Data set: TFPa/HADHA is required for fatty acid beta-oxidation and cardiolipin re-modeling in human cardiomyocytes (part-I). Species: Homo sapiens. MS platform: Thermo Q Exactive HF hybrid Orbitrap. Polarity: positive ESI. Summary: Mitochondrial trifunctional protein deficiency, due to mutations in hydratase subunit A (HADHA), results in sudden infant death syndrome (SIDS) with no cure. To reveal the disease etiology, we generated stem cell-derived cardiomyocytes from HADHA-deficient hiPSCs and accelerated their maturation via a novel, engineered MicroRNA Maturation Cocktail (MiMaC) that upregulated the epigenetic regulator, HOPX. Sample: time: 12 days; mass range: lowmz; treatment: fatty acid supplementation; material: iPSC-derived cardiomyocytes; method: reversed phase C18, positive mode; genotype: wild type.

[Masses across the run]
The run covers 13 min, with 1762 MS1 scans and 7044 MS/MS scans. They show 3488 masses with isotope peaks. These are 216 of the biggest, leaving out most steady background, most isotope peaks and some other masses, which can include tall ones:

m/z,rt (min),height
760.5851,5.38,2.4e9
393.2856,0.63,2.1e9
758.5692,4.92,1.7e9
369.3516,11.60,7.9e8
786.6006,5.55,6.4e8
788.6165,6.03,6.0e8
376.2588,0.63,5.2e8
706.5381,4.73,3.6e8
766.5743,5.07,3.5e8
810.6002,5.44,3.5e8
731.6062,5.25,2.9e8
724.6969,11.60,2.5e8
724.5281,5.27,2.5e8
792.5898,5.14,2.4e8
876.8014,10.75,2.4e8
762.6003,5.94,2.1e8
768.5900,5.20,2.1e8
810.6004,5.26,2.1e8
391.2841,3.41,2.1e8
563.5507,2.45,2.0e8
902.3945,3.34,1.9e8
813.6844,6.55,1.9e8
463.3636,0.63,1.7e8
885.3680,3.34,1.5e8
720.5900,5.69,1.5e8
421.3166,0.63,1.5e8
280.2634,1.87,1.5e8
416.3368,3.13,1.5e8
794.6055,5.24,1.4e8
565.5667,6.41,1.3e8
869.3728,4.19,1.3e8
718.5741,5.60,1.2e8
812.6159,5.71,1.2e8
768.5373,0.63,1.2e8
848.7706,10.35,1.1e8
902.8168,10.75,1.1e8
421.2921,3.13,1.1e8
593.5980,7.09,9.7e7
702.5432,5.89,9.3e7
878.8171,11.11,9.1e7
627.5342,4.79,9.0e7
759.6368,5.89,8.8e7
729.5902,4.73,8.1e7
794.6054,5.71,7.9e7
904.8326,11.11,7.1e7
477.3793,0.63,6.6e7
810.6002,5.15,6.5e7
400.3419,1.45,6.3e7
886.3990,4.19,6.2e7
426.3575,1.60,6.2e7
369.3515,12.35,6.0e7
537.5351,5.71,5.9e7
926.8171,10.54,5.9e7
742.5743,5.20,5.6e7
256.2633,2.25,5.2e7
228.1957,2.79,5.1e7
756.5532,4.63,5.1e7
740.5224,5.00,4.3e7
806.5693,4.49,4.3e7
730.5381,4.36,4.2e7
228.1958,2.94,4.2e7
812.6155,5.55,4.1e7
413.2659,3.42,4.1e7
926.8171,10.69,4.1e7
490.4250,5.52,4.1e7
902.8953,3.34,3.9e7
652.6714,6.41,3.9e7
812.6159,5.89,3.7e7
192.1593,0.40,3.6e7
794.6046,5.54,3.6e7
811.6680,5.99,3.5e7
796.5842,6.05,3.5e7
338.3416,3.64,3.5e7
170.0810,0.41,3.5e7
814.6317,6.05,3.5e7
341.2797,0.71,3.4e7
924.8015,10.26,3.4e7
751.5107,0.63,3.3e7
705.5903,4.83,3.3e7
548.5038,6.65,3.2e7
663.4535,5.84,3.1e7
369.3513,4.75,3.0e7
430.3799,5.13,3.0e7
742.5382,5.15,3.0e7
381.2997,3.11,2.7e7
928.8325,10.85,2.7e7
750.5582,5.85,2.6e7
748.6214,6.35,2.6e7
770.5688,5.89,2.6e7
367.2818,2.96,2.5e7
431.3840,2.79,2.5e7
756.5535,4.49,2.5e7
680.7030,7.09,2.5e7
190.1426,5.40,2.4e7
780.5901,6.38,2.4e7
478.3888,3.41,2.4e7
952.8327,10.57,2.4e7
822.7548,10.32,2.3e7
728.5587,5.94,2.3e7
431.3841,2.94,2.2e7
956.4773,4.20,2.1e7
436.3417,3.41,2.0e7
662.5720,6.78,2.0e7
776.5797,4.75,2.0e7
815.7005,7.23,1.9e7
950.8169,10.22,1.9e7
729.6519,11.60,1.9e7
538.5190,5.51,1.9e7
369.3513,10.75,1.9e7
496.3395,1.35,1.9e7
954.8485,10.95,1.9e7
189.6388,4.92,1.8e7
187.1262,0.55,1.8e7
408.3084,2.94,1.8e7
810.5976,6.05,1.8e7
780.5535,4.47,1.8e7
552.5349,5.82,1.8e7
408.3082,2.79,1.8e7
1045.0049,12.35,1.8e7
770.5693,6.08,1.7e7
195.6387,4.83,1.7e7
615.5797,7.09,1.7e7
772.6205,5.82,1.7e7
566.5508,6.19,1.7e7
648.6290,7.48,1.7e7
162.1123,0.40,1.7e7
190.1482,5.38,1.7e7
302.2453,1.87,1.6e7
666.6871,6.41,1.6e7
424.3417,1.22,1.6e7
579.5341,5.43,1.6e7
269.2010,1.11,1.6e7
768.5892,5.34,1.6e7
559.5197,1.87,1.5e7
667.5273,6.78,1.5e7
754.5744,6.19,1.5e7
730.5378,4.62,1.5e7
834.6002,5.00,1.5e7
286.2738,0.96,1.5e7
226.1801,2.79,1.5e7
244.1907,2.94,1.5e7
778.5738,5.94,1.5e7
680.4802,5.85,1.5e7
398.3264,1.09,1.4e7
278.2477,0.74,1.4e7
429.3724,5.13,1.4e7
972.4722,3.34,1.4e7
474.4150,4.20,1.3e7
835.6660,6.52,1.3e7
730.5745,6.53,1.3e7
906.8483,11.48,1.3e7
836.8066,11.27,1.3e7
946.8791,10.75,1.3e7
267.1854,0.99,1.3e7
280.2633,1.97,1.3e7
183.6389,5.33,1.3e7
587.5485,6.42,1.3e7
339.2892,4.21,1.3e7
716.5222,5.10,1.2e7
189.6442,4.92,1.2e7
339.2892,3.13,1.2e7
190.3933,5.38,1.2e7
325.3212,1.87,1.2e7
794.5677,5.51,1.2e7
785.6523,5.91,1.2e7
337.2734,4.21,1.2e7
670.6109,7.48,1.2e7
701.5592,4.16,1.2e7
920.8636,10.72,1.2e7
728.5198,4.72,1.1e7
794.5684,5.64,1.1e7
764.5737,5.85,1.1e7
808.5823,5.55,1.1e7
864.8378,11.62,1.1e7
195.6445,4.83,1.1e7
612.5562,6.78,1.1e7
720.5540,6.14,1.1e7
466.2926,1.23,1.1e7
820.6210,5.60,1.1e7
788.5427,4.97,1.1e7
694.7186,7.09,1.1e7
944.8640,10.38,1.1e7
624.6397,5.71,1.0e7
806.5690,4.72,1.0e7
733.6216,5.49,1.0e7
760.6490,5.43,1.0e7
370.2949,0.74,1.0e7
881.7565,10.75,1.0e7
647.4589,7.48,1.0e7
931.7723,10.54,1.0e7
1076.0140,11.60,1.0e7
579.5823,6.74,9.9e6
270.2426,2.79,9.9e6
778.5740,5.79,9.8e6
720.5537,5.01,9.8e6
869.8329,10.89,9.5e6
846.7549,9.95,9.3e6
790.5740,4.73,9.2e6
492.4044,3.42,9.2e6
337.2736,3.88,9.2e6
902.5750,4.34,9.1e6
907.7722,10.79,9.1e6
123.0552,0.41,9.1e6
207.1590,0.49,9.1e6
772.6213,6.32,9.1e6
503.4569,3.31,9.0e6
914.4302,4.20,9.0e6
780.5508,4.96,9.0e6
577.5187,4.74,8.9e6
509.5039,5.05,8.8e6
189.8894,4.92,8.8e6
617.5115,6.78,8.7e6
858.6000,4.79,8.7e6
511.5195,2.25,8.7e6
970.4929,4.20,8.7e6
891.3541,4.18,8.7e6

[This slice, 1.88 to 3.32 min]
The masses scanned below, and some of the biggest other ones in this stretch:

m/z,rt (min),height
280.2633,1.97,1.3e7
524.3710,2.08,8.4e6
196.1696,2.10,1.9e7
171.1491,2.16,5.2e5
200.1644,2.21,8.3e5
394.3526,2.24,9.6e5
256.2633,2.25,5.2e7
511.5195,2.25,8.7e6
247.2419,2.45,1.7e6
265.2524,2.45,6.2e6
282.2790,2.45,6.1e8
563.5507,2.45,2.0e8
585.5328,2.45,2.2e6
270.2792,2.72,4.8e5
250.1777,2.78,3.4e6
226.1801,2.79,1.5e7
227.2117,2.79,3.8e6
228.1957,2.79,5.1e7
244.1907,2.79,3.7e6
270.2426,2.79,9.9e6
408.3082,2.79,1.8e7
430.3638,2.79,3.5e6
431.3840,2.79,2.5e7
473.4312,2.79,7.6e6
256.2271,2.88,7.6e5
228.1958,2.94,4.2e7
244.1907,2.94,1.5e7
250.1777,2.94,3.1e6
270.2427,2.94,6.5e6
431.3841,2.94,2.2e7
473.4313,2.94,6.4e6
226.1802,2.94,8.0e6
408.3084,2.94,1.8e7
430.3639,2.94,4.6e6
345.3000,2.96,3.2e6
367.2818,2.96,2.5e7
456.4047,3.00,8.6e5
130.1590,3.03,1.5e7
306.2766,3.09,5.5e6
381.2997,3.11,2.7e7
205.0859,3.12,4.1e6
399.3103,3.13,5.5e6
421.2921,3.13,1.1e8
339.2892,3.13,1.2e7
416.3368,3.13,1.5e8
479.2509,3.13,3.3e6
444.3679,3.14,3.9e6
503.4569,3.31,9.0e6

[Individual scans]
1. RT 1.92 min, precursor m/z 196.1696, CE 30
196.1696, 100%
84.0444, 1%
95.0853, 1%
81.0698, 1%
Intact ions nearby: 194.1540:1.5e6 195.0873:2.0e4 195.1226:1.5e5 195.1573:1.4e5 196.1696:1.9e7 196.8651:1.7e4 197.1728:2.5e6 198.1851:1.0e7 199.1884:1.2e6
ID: The ion is C12H22NO+. (p = 1.00).
Peak formulas, by exact mass: 81.0698 = C6H9+ (C6H13NO lost); 84.0444 = C4H6NO+ (C8H16 lost); 95.0853 = C7H11+ (C5H11NO lost); 196.1696 = C12H22NO+ (precursor)

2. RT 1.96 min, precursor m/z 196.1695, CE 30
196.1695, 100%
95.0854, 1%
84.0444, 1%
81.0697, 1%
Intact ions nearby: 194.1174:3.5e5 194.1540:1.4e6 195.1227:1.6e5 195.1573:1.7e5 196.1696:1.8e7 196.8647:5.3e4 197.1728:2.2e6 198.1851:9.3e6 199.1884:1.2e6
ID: The ion is C12H22NO+. (p = 1.00).
Peak formulas, by exact mass: 81.0697 = C6H9+ (C6H13NO lost); 84.0444 = C4H6NO+ (C8H16 lost); 95.0854 = C7H11+ (C5H11NO lost); 196.1695 = C12H22NO+ (precursor)

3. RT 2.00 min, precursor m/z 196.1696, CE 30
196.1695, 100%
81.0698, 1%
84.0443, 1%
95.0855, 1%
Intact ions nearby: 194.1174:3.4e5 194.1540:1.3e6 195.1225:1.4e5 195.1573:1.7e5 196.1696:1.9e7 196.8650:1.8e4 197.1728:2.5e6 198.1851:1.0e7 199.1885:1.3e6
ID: The ion is C12H22NO+. (p = 1.00).
Peak formulas, by exact mass: 81.0698 = C6H9+ (C6H13NO lost); 84.0443 = C4H6NO+ (C8H16 lost); 95.0855 = C7H11+ (C5H11NO lost); 196.1695 = C12H22NO+ (precursor)

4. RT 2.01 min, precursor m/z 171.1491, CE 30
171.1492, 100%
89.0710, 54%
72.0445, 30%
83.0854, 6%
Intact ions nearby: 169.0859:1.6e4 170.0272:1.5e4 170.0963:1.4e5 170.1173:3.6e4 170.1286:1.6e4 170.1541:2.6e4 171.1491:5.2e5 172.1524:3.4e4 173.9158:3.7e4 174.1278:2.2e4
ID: C9H19N2O+; most likely C9H18N2O as [M+H]+. No structure assigned. (p = 0.90).
Candidates for C9H18N2O [M+H]+, with the chance of each: 3-Cyclohexyl-1,1-dimethylurea, CN(C)C(=O)NC1CCCCC1 23%; something else 77%
Peak formulas, by exact mass: 72.0445 = C3H6NO+ (C6H13N lost); 83.0854 = C6H11+ (C3H8N2O lost); 89.0710 = C3H9N2O+ (C6H10 lost); 171.1492 = C9H19N2O+ (precursor)

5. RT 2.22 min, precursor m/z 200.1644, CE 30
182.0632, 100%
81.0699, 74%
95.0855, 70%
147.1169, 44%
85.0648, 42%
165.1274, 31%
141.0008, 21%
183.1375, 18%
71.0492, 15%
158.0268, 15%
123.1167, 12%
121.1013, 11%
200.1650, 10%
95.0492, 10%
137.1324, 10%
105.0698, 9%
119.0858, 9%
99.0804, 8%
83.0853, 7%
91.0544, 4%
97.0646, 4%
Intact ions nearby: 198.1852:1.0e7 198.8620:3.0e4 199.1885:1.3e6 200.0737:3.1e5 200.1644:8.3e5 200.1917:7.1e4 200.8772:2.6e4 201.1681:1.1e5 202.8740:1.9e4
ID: The ion is C11H22NO2+. (p = 0.96).
Peak formulas, by exact mass: 71.0492 = C4H7O+ (C7H15NO lost); 81.0699 = C6H9+ (C5H13NO2 lost); 83.0853 = C6H11+ (C5H11NO2 lost); 85.0648 = C5H9O+ (C6H13NO lost); 91.0544 = C7H7+; 95.0492 = C6H7O+; 95.0855 = C7H11+ (C4H11NO2 lost); 97.0646 = C6H9O+ (C5H13NO lost); 99.0804 = C6H11O+ (C5H11NO lost); 105.0698 = C8H9+; 119.0858 = C9H11+; 121.1013 = C9H13+; 123.1167 = C9H15+ (C2H7NO2 lost); 137.1324 = C10H17+ (CH5NO2 lost); 147.1169 = C11H15+ (2 H2O + NH3 lost); 165.1274 = C11H17O+ (H2O + NH3 lost); 183.1375 = C11H19O2+ (NH3 lost); 200.1650 = C11H22NO2+ (precursor)

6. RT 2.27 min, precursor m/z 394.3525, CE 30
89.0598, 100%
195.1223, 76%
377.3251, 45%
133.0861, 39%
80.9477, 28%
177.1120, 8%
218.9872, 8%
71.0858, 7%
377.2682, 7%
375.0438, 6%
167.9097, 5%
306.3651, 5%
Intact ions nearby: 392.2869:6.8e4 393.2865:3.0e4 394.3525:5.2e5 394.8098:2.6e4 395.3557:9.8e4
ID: C21H48NO5+; most likely C21H44O5 as [M+NH4]+. No structure assigned. (p = 0.93). Class: Organooxygen compounds.
Candidates for C21H44O5 [M+NH4]+, with the chance of each: 2-[2-[2-(2-tridecoxyethoxy)ethoxy]ethoxy]ethanol, CCCCCCCCCCCCCOCCOCCOCCOCCO 13%; 2-[2-[2-(2-tridecan-7-yloxyethoxy)ethoxy]ethoxy]ethanol, CCCCCCC(CCCCCC)OCCOCCOCCOCCO 6%; CCCCCCCCCCCC(C)OCCOCCOCCOCCO (in silico) 4%; something else 77%
Peak formulas, by exact mass: 71.0858 = C5H11+; 195.1223 = C8H19O5+ (C13H29N lost); 377.3251 = C21H45O5+ (NH3 lost)

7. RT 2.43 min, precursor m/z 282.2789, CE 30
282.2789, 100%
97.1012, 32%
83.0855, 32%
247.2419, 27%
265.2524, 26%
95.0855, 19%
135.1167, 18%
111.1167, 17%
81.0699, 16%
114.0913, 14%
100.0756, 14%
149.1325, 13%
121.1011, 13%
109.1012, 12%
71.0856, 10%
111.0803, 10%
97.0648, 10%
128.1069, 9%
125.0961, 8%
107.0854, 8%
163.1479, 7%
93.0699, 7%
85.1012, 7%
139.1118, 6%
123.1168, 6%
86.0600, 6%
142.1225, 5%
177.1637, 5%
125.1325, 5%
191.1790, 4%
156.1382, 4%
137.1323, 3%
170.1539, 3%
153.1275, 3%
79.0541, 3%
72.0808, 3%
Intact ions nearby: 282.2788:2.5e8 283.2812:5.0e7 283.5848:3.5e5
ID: [M+H]+ of FA 18:1 amide, C18H35NO; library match, given at the level the spectrum supports. Belongs to fatty acid amide.
Peak formulas, by exact mass: 81.0699 = C6H9+; 83.0855 = C6H11+ (C12H25NO lost); 85.1012 = C6H13+ (C12H23NO lost); 86.0600 = C4H8NO+ (C14H28 lost); 93.0699 = C7H9+; 95.0855 = C7H11+ (C11H25NO lost); 97.0648 = C6H9O+ (C12H27N lost); 97.1012 = C7H13+ (C11H23NO lost); 100.0756 = C5H10NO+ (C13H26 lost); 107.0854 = C8H11+; 109.1012 = C8H13+ (C10H23NO lost); 111.0803 = C7H11O+ (C11H25N lost); 111.1167 = C8H15+ (C10H21NO lost); 114.0913 = C6H12NO+ (C12H24 lost); 121.1011 = C9H13+; 123.1168 = C9H15+ (C9H21NO lost); 125.0961 = C8H13O+ (C10H23N lost); 125.1325 = C9H17+ (C9H19NO lost); 128.1069 = C7H14NO+ (C11H22 lost); 135.1167 = C10H15+; 137.1323 = C10H17+ (C8H19NO lost); 139.1118 = C9H15O+ (C9H21N lost); 142.1225 = C8H16NO+ (C10H20 lost); 149.1325 = C11H17+; 153.1275 = C10H17O+ (C8H19N lost); 156.1382 = C9H18NO+ (C9H18 lost); 170.1539 = C10H20NO+ (C8H16 lost); 247.2419 = C18H31+ (H2O + NH3 lost); 265.2524 = C18H33O+ (NH3 lost); 282.2789 = C18H36NO+ (precursor)

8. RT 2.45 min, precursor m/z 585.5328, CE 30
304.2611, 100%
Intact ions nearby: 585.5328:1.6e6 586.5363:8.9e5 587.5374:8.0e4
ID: Comes out with scan 7, and the two masses fit one molecule, C18H35NO, as [M+H]+ there and [2M+Na]+ here. That would make the ion C36H70N2NaO2+.
Peak formulas, by exact mass: 304.2611 = C18H35NNaO+

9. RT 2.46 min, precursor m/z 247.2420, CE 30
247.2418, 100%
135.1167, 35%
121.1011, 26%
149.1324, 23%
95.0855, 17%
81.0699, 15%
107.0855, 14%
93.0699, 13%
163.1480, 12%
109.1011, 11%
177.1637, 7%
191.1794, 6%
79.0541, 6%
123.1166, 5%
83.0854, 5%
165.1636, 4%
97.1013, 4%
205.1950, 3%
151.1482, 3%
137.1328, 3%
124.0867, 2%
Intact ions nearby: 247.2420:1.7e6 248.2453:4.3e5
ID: Elutes with scan 7, whose fragments include this mass, so it may be a piece broken off in the ion source. From this scan alone: The ion is C18H31+. May be an in-source fragment. (p = 1.00).
Peak formulas, by exact mass: 79.0541 = C6H7+ (C12H24 lost); 81.0699 = C6H9+ (C12H22 lost); 83.0854 = C6H11+ (C12H20 lost); 93.0699 = C7H9+ (C11H22 lost); 95.0855 = C7H11+ (C11H20 lost); 97.1013 = C7H13+ (C11H18 lost); 107.0855 = C8H11+ (C10H20 lost); 109.1011 = C8H13+ (C10H18 lost); 121.1011 = C9H13+ (C9H18 lost); 123.1166 = C9H15+ (C9H16 lost); 135.1167 = C10H15+ (C8H16 lost); 137.1328 = C10H17+ (C8H14 lost); 149.1324 = C11H17+ (C7H14 lost); 151.1482 = C11H19+ (C7H12 lost); 163.1480 = C12H19+ (C6H12 lost); 165.1636 = C12H21+ (C6H10 lost); 177.1637 = C13H21+ (C5H10 lost); 191.1794 = C14H23+ (C4H8 lost); 205.1950 = C15H25+ (C3H6 lost); 247.2418 = C18H31+ (precursor)

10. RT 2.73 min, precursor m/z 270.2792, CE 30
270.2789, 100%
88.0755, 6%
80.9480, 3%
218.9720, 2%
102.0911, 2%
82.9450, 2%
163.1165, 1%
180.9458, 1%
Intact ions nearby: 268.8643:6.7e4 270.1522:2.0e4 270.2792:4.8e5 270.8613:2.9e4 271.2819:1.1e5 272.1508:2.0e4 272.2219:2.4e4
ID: C17H36NO+; most likely C17H35NO as [M+H]+. No structure assigned.

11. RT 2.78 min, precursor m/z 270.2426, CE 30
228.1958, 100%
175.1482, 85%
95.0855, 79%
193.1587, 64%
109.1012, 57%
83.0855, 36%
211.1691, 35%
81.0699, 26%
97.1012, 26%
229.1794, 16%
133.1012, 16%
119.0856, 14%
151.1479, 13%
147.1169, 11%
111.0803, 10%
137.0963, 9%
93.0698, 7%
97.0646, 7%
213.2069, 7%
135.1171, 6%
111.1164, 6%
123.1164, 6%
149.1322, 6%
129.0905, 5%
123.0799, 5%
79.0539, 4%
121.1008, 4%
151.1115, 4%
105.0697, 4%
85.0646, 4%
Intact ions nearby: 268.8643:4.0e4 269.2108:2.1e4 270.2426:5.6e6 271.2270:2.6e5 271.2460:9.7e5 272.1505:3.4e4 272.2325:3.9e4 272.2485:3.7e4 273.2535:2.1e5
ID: The ion is C16H32NO2+. (p = 0.99).
Peak formulas, by exact mass: 79.0539 = C6H7+; 81.0699 = C6H9+ (C10H23NO2 lost); 83.0855 = C6H11+ (C10H21NO2 lost); 85.0646 = C5H9O+ (C11H23NO lost); 93.0698 = C7H9+; 95.0855 = C7H11+ (C9H21NO2 lost); 97.0646 = C6H9O+ (C10H23NO lost); 97.1012 = C7H13+ (C9H19NO2 lost); 105.0697 = C8H9+; 109.1012 = C8H13+ (C8H19NO2 lost); 111.0803 = C7H11O+ (C9H21NO lost); 111.1164 = C8H15+ (C8H17NO2 lost); 119.0856 = C9H11+; 121.1008 = C9H13+; 123.0799 = C8H11O+; 123.1164 = C9H15+ (C7H17NO2 lost); 129.0905 = C7H13O2+ (C9H19N lost); 133.1012 = C10H13+; 135.1171 = C10H15+; 137.0963 = C9H13O+; 147.1169 = C11H15+; 151.1479 = C11H19+ (C5H13NO2 lost); 175.1482 = C13H19+; 193.1587 = C13H21O+; 211.1691 = C13H23O2+ (C3H9N lost); 228.1958 = C13H26NO2+ (C3H6 lost)

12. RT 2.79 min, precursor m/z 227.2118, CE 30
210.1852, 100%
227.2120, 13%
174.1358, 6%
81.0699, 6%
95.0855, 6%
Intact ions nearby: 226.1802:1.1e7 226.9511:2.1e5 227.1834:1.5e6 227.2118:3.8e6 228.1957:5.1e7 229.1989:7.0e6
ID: C13H27N2O+; most likely C13H26N2O as [M+H]+. No structure assigned. (p = 0.74).
Peak formulas, by exact mass: 81.0699 = C6H9+ (C7H18N2O lost); 95.0855 = C7H11+ (C6H16N2O lost); 210.1852 = C13H24NO+ (NH3 lost); 227.2120 = C13H27N2O+ (precursor)

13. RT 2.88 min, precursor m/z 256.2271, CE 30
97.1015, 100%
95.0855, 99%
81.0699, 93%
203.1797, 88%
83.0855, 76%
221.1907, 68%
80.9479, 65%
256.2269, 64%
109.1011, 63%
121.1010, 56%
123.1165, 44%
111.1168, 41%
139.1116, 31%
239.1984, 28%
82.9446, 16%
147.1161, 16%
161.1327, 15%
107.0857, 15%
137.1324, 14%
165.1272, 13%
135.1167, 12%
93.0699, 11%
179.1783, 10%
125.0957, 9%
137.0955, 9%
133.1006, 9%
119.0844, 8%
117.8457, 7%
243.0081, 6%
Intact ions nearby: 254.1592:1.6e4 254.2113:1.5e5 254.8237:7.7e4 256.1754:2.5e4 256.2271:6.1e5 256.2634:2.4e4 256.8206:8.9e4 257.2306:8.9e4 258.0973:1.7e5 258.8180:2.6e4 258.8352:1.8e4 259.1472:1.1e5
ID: The ion is C15H30NO2+. (p = 0.99).
Peak formulas, by exact mass: 81.0699 = C6H9+ (C9H21NO2 lost); 83.0855 = C6H11+ (C9H19NO2 lost); 93.0699 = C7H9+; 95.0855 = C7H11+ (C8H19NO2 lost); 97.1015 = C7H13+ (C8H17NO2 lost); 107.0857 = C8H11+; 109.1011 = C8H13+ (C7H17NO2 lost); 111.1168 = C8H15+ (C7H15NO2 lost); 121.1010 = C9H13+; 123.1165 = C9H15+ (C6H15NO2 lost); 125.0957 = C8H13O+ (C7H17NO lost); 133.1006 = C10H13+; 135.1167 = C10H15+; 137.0955 = C9H13O+; 137.1324 = C10H17+ (C5H13NO2 lost); 139.1116 = C9H15O+ (C6H15NO lost); 161.1327 = C12H17+; 203.1797 = C15H23+ (2 H2O + NH3 lost); 221.1907 = C15H25O+ (H2O + NH3 lost); 256.2269 = C15H30NO2+ (precursor)

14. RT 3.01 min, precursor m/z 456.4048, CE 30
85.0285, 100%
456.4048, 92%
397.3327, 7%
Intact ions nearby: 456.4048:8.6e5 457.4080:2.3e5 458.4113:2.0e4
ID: Lipid: CAR 20:0 (C27H53NO4, [M+H]+). Branching and the place of the chain on the backbone are not determined.
Peak formulas, by exact mass: 85.0285 = C4H5O2+; 456.4048 = C27H54NO4+ (precursor)

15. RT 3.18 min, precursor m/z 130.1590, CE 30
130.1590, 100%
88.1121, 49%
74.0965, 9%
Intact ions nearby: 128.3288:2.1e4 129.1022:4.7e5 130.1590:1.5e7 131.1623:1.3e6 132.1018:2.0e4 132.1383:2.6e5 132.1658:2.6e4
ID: The ion is C8H20N+. (p = 1.00). Class: Organonitrogen compounds.
Peak formulas, by exact mass: 74.0965 = C4H12N+ (C4H8 lost); 88.1121 = C5H14N+ (C3H6 lost); 130.1590 = C8H20N+ (precursor)

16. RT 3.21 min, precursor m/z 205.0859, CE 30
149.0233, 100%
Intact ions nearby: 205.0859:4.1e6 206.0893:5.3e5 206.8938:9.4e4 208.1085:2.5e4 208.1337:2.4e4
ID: The ion is C12H13O3+. (p = 0.99).
Peak formulas, by exact mass: 149.0233 = C8H5O3+ (C4H8 lost)

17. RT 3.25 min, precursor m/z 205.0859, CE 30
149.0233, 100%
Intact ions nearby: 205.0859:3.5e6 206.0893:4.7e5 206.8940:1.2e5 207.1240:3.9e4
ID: The ion is C12H13O3+. (p = 0.99).
Peak formulas, by exact mass: 149.0233 = C8H5O3+ (C4H8 lost)

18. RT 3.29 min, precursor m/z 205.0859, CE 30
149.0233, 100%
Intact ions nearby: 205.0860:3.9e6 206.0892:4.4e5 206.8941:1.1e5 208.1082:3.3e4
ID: The ion is C12H13O3+. (p = 0.99).
Peak formulas, by exact mass: 149.0233 = C8H5O3+ (C4H8 lost)

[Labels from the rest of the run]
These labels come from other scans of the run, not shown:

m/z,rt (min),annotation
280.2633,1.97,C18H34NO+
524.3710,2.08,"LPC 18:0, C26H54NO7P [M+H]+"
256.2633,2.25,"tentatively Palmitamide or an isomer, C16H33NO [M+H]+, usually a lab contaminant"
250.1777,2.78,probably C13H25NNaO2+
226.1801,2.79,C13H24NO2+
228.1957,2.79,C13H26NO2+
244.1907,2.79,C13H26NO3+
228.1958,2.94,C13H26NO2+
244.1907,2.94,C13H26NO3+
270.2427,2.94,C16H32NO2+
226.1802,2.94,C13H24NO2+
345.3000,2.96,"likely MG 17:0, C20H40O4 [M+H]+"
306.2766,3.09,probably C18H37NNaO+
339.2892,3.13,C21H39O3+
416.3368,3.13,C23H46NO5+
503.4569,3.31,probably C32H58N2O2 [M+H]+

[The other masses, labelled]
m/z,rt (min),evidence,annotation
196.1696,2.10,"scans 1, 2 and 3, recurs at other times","C12H22NO+ (perhaps background, or a peak's tail)"
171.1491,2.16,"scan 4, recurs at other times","probably C9H18N2O [M+H]+ (perhaps background, or a peak's tail)"
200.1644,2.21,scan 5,C11H22NO2+
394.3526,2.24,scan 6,probably C21H44O5 [M+NH4]+
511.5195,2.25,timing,"probably [2M+H]+ of the molecule that gives 256.2633 (tentatively Palmitamide or an isomer), usually a lab contaminant"
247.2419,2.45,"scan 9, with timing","C18H31+, probably an in-source fragment of the molecule that gives 282.2790 (putatively FA 18:1 amide), usually a lab contaminant"
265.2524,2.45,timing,"probably [M+H-NH3]+ of the molecule that gives 282.2790 (putatively FA 18:1 amide), usually a lab contaminant"
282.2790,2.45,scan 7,"putatively FA 18:1 amide, C18H35NO [M+H]+, usually a lab contaminant"
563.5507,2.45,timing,"probably [2M+H]+ of the molecule that gives 282.2790 (putatively FA 18:1 amide), usually a lab contaminant"
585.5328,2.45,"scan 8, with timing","probably [2M+Na]+ of the molecule that gives 282.2790 (putatively FA 18:1 amide), usually a lab contaminant"
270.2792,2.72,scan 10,probably C17H35NO [M+H]+
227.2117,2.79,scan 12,probably C13H26N2O [M+H]+
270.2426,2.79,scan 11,C16H32NO2+
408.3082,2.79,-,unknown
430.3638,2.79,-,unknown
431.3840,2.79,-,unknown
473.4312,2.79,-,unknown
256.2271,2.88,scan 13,C15H30NO2+
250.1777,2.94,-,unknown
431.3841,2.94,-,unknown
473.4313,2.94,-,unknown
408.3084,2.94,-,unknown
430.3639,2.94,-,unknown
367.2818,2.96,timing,probably [M+Na]+ of the molecule that gives 345.3000 (likely MG 17:0)
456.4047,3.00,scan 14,"CAR 20:0, C27H53NO4 [M+H]+"
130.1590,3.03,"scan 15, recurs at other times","C8H20N+ (perhaps background, or a peak's tail)"
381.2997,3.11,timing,probably [M+H-H2O]+ of the molecule that gives 416.3368 (C23H42O5)
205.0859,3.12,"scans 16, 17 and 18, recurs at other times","C12H13O3+ (perhaps background, or a peak's tail)"
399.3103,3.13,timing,probably [M+H]+ of the molecule that gives 416.3368 (C23H42O5)
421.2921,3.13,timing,probably [M+Na]+ of the molecule that gives 416.3368 (C23H42O5)
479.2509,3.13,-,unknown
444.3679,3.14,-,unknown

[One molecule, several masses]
- At 2.25 min, 2 masses probably come from one molecule, tentatively Palmitamide or an isomer (C16H33NO), usually a lab contaminant: 256.2633 [M+H]+ and 511.5195 [2M+H]+.
- At 2.45 min, 5 masses probably come from one molecule, putatively FA 18:1 amide (C18H35NO), usually a lab contaminant: 282.2790 [M+H]+, 563.5507 [2M+H]+, 585.5328 [2M+Na]+, 265.2524 [M+H-NH3]+ and 247.2419 fragment.
- At 2.96 min, 2 masses probably come from one molecule, likely MG 17:0 (C20H40O4): 345.3000 [M+H]+ and 367.2818 [M+Na]+.
- At 3.13 min, 4 masses probably come from one molecule, C23H42O5: 416.3368 [M+NH4]+, 399.3103 [M+H]+, 421.2921 [M+Na]+ and 381.2997 [M+H-H2O]+.